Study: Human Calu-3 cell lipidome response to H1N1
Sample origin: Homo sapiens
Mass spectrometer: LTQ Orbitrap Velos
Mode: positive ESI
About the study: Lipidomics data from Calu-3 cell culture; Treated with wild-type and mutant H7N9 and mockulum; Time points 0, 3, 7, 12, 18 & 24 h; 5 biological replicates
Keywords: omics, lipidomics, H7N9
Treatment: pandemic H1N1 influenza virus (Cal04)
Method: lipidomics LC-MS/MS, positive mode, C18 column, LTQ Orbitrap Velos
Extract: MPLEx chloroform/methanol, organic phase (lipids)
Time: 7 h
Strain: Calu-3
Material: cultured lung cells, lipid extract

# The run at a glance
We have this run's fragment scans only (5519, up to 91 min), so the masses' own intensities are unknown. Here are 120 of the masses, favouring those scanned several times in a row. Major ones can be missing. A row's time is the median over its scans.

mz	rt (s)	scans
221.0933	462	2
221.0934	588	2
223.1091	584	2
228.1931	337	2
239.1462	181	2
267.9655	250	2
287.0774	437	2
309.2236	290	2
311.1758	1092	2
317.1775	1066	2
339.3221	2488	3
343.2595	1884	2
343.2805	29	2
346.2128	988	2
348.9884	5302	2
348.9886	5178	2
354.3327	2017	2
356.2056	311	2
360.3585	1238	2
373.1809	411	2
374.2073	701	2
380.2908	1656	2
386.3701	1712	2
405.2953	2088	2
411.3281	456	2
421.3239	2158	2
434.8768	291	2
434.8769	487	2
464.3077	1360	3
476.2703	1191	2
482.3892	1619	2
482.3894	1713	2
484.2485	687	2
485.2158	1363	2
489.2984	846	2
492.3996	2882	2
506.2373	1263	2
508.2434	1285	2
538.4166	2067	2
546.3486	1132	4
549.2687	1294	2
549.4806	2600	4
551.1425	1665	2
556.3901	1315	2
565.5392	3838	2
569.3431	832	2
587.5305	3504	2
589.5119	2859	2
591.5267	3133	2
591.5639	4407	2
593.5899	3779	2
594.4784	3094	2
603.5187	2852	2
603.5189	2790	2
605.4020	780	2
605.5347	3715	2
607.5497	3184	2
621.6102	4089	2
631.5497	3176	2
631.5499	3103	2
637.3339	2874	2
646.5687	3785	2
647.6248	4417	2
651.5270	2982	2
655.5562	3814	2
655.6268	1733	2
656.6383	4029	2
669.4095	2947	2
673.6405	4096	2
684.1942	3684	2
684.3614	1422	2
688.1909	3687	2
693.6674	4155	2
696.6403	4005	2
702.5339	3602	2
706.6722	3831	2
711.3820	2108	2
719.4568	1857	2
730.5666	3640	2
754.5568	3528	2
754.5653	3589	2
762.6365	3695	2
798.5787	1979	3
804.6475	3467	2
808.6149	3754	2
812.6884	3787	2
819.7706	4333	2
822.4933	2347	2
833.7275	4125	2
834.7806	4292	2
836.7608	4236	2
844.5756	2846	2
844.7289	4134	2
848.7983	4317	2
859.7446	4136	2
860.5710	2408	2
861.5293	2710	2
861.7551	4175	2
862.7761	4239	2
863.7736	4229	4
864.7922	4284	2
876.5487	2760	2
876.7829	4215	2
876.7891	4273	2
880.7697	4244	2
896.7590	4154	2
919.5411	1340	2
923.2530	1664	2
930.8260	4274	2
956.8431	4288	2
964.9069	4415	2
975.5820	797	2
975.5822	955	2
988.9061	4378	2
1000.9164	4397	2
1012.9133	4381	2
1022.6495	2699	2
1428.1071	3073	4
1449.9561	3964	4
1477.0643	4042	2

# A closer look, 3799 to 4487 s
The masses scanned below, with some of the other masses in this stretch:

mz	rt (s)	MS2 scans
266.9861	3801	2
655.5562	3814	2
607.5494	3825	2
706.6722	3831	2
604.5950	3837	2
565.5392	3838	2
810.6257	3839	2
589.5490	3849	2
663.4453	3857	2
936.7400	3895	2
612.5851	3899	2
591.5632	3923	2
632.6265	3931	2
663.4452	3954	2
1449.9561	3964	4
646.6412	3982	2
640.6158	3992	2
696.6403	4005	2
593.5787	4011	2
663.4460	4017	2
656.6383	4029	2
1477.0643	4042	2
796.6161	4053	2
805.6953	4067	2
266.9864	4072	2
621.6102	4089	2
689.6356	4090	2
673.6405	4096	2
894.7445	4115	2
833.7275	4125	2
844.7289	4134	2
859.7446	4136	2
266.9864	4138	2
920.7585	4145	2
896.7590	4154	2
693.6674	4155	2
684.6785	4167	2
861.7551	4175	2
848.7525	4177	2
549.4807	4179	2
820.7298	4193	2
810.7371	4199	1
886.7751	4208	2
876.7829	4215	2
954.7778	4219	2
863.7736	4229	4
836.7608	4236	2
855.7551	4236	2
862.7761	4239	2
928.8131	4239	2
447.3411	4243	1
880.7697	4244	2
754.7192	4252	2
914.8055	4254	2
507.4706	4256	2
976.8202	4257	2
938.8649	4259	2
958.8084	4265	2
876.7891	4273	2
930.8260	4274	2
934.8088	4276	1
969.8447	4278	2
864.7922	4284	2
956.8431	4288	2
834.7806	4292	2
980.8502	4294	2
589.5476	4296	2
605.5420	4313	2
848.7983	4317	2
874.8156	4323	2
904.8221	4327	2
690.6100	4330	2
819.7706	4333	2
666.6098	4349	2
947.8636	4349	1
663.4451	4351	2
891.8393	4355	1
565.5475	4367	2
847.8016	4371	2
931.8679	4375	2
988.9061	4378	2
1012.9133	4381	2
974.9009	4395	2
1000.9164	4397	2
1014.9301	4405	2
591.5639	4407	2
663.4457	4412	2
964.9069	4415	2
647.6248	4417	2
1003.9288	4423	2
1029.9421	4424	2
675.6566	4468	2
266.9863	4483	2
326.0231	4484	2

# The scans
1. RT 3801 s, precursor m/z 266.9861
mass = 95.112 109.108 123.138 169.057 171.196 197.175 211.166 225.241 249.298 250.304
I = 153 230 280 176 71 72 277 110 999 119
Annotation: Likely inorganic or metal-containing ion. A better scan would help confirm this. Confidence 0.78.

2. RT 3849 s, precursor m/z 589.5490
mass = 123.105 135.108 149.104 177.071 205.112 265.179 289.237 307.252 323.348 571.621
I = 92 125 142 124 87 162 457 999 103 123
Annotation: Tentative formulas, best first: C34H73N2O5+ 0.15.

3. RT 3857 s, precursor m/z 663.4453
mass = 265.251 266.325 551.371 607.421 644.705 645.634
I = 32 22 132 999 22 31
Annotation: Tentative formulas, best first: C38H63O9+ 0.36.

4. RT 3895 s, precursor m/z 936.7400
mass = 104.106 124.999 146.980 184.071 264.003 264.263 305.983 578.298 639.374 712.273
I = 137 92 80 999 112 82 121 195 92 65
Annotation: Best ion formula, uncertain: C55H103NO8P+.

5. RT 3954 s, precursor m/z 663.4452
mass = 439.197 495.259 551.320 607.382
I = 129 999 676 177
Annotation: Tentative formulas, best first: C38H63O9+ 0.56. If right, neutral C38H62O9, [M+H]+. Assuming C38H63O9+: fragments: 607.382 C34H55O9+, 551.320 C30H47O9+, 495.259 C26H39O9+, 439.197 C22H31O9+. Losses from the precursor: C4H8 to 607.382.

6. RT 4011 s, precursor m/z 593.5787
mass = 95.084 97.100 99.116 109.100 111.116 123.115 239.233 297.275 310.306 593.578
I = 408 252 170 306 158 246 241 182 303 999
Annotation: No annotation.

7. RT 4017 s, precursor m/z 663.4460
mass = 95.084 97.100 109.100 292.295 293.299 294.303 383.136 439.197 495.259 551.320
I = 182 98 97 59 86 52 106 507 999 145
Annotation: Tentative formulas, best first: C38H63O9+ 0.25.

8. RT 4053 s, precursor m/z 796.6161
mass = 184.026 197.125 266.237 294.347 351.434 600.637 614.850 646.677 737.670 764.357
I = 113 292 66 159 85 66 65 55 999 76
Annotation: Best ion formula, uncertain: C44H88NNaO7P+. Another ion of the same compound would help confirm this.

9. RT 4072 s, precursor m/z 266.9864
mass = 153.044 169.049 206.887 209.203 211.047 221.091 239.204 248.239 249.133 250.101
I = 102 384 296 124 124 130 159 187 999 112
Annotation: Likely inorganic or metal-containing ion. A better scan would help confirm this. Confidence 0.78.

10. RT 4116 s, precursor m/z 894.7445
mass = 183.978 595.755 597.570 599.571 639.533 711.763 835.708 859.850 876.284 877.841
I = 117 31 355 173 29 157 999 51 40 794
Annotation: Best ion formula, uncertain: C57H98NO6+. The selected precursor is its M+2 isotope peak. Confidence 0.79.

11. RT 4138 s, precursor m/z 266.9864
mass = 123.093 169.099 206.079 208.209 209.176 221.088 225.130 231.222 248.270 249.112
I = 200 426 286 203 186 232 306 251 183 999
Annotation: Likely inorganic or metal-containing ion. A better scan would help confirm this. Confidence 0.78.

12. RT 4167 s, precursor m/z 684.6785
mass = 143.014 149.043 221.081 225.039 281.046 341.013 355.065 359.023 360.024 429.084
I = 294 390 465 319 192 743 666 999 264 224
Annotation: Likely siloxane background ion. Confidence 0.95.

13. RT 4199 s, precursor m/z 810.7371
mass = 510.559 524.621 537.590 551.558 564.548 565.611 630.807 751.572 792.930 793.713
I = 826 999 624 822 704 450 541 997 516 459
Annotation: Losses from the precursor: NH3 to 793.713.

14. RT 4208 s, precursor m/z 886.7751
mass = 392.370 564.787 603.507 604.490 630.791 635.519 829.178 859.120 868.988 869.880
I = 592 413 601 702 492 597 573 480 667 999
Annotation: Best ion formula, uncertain: C56H102NO6+. The selected precursor is its M+2 isotope peak.

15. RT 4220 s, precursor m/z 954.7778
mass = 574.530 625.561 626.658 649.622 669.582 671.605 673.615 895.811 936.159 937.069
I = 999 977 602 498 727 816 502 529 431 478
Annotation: Best ion formula, uncertain: C57H105NNaO8+. Another ion of the same compound would help confirm this. Confidence 0.66.
Peaks: 673.615 = C44H81O4+

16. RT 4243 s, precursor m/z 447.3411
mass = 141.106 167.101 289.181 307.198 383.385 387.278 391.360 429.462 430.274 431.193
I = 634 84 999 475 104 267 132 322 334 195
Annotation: No annotation.

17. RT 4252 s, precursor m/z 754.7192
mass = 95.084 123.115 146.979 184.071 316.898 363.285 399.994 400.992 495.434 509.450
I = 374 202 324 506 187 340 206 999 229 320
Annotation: Unknown.

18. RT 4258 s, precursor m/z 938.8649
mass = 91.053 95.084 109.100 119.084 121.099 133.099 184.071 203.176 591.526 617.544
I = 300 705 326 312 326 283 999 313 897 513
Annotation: Unknown.

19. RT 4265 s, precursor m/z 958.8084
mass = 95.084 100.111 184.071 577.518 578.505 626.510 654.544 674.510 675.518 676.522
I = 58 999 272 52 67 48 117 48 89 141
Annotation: Best ion formula, uncertain: C57H109NNaO8+. Another ion of the same compound would help confirm this.

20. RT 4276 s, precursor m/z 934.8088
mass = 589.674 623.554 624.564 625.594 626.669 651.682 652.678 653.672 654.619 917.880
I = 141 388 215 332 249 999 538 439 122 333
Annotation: Best ion formula, uncertain: C57H108NO8+. Confidence 0.55.
Peaks: 654.619 = C44H80NO2+; 652.678 = C46H86N+; 651.682 = C47H87+; 625.594 = C43H77O2+

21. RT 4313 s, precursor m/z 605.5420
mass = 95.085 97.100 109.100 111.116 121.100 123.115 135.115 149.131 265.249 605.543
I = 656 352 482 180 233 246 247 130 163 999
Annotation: Best ion formula, uncertain: C39H71O4+. The selected precursor is its M+2 isotope peak.

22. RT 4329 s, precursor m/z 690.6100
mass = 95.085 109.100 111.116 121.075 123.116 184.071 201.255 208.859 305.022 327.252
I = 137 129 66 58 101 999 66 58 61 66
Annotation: Fragments with one fitting formula: 123.116 C9H15+, 111.116 C8H15+, 95.085 C7H11+.

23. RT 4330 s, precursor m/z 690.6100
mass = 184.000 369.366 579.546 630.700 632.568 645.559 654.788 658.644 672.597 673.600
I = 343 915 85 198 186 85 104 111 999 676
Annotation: Likely inorganic or metal-containing ion. Confidence 0.65.

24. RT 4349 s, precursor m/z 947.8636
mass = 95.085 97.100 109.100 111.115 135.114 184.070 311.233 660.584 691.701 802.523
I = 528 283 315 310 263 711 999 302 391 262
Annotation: Fragments with one fitting formula: 97.100 C7H13+, 95.085 C7H11+.

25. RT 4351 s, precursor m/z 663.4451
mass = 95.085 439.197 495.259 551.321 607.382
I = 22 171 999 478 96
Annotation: Tentative formulas, best first: C38H63O9+ 0.34.

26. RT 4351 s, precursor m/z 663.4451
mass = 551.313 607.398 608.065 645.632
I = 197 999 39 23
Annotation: Tentative formulas, best first: C38H63O9+ 0.14; C36H64NaO9+ 0.11.

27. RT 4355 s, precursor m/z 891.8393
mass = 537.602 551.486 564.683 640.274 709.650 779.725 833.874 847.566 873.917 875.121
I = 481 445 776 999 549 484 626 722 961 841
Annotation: Best ion formula, uncertain: C57H111O6+.

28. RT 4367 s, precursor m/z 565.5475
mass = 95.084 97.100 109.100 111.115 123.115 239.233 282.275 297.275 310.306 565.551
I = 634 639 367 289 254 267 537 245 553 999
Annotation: Not annotated.

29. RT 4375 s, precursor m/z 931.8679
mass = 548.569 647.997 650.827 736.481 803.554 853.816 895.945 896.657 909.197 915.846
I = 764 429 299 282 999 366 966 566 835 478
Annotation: Best ion formula, uncertain: C60H115O6+. Another ion of the same compound would help confirm this.

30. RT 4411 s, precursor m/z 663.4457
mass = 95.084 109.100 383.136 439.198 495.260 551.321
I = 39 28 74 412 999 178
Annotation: Tentative formulas, best first: C38H63O9+ 0.58. If right, neutral C38H62O9, [M+H]+. Assuming C38H63O9+: peaks explained: 551.321 C30H47O9+, 495.260 C26H39O9+, 439.198 C22H31O9+.

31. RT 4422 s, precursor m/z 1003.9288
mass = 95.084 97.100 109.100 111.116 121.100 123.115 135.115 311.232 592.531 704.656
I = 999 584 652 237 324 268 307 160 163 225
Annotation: Unknown.

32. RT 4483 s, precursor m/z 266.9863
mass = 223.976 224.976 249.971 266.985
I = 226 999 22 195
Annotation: Likely inorganic or metal-containing ion. Confidence 0.80.

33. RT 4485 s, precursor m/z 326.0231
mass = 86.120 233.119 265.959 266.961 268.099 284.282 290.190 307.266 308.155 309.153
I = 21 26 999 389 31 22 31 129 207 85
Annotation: Likely inorganic or metal-containing ion. A better scan would help confirm this. Confidence 0.77.

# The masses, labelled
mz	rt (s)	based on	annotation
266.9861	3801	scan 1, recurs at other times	probably an inorganic or metal-containing ion (perhaps background, or a peak's tail)
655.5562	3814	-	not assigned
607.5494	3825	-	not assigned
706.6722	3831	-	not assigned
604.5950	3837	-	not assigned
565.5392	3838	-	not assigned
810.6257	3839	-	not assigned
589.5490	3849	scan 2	not assigned
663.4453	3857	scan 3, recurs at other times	not assigned (perhaps background, or a peak's tail)
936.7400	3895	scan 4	tentatively C55H103NO8P+
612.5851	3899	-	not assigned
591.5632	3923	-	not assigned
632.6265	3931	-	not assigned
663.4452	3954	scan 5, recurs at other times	not assigned (perhaps background, or a peak's tail)
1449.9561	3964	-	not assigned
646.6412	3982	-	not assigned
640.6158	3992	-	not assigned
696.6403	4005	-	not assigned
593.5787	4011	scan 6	not assigned
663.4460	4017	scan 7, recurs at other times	not assigned (perhaps background, or a peak's tail)
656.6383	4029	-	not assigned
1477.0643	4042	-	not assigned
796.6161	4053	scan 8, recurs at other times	tentatively C44H88NNaO7P+ (perhaps background, or a peak's tail)
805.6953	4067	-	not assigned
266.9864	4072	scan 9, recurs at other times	probably an inorganic or metal-containing ion (perhaps background, or a peak's tail)
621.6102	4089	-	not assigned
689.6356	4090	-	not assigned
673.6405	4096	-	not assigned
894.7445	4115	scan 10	perhaps an isotope peak of C57H98NO6+
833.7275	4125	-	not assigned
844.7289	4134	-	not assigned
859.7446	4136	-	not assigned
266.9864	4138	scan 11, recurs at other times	probably an inorganic or metal-containing ion (perhaps background, or a peak's tail)
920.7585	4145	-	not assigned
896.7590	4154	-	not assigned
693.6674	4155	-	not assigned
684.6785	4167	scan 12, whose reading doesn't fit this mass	not assigned
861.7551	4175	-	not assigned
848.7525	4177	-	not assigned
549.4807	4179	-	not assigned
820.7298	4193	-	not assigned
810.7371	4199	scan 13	not assigned
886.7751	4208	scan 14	perhaps an isotope peak of C56H102NO6+
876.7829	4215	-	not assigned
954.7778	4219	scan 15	tentatively C57H105NNaO8+
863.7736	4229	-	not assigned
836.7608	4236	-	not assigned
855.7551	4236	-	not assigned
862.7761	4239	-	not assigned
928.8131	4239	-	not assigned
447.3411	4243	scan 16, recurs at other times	not assigned (perhaps background, or a peak's tail)
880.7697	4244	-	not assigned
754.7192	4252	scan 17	not assigned
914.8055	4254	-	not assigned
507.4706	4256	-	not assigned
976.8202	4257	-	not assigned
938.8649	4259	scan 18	not assigned
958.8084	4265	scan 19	tentatively C57H109NNaO8+
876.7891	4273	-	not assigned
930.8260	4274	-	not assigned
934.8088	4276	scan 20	tentatively C57H108NO8+
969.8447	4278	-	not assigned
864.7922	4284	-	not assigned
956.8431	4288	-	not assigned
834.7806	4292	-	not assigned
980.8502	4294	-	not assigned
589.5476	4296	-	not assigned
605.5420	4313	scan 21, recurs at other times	perhaps an isotope peak of C39H71O4+ (perhaps background, or a peak's tail)
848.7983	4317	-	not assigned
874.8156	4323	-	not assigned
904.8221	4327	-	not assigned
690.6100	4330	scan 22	not assigned
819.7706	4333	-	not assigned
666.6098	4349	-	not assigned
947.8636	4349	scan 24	not assigned
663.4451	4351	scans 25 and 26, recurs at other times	not assigned (perhaps background, or a peak's tail)
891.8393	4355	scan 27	tentatively C57H111O6+
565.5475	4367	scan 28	not assigned
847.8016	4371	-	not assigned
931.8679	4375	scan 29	tentatively C60H115O6+
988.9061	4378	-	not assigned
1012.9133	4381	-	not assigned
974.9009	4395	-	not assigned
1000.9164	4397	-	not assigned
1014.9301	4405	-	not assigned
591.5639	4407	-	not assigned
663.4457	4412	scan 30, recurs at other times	not assigned (perhaps background, or a peak's tail)
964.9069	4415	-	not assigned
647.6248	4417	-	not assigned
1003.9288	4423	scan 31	not assigned
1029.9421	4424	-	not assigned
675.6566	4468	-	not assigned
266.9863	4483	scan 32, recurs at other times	probably an inorganic or metal-containing ion (perhaps background, or a peak's tail)
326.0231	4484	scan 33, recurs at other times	probably an inorganic or metal-containing ion (perhaps background, or a peak's tail)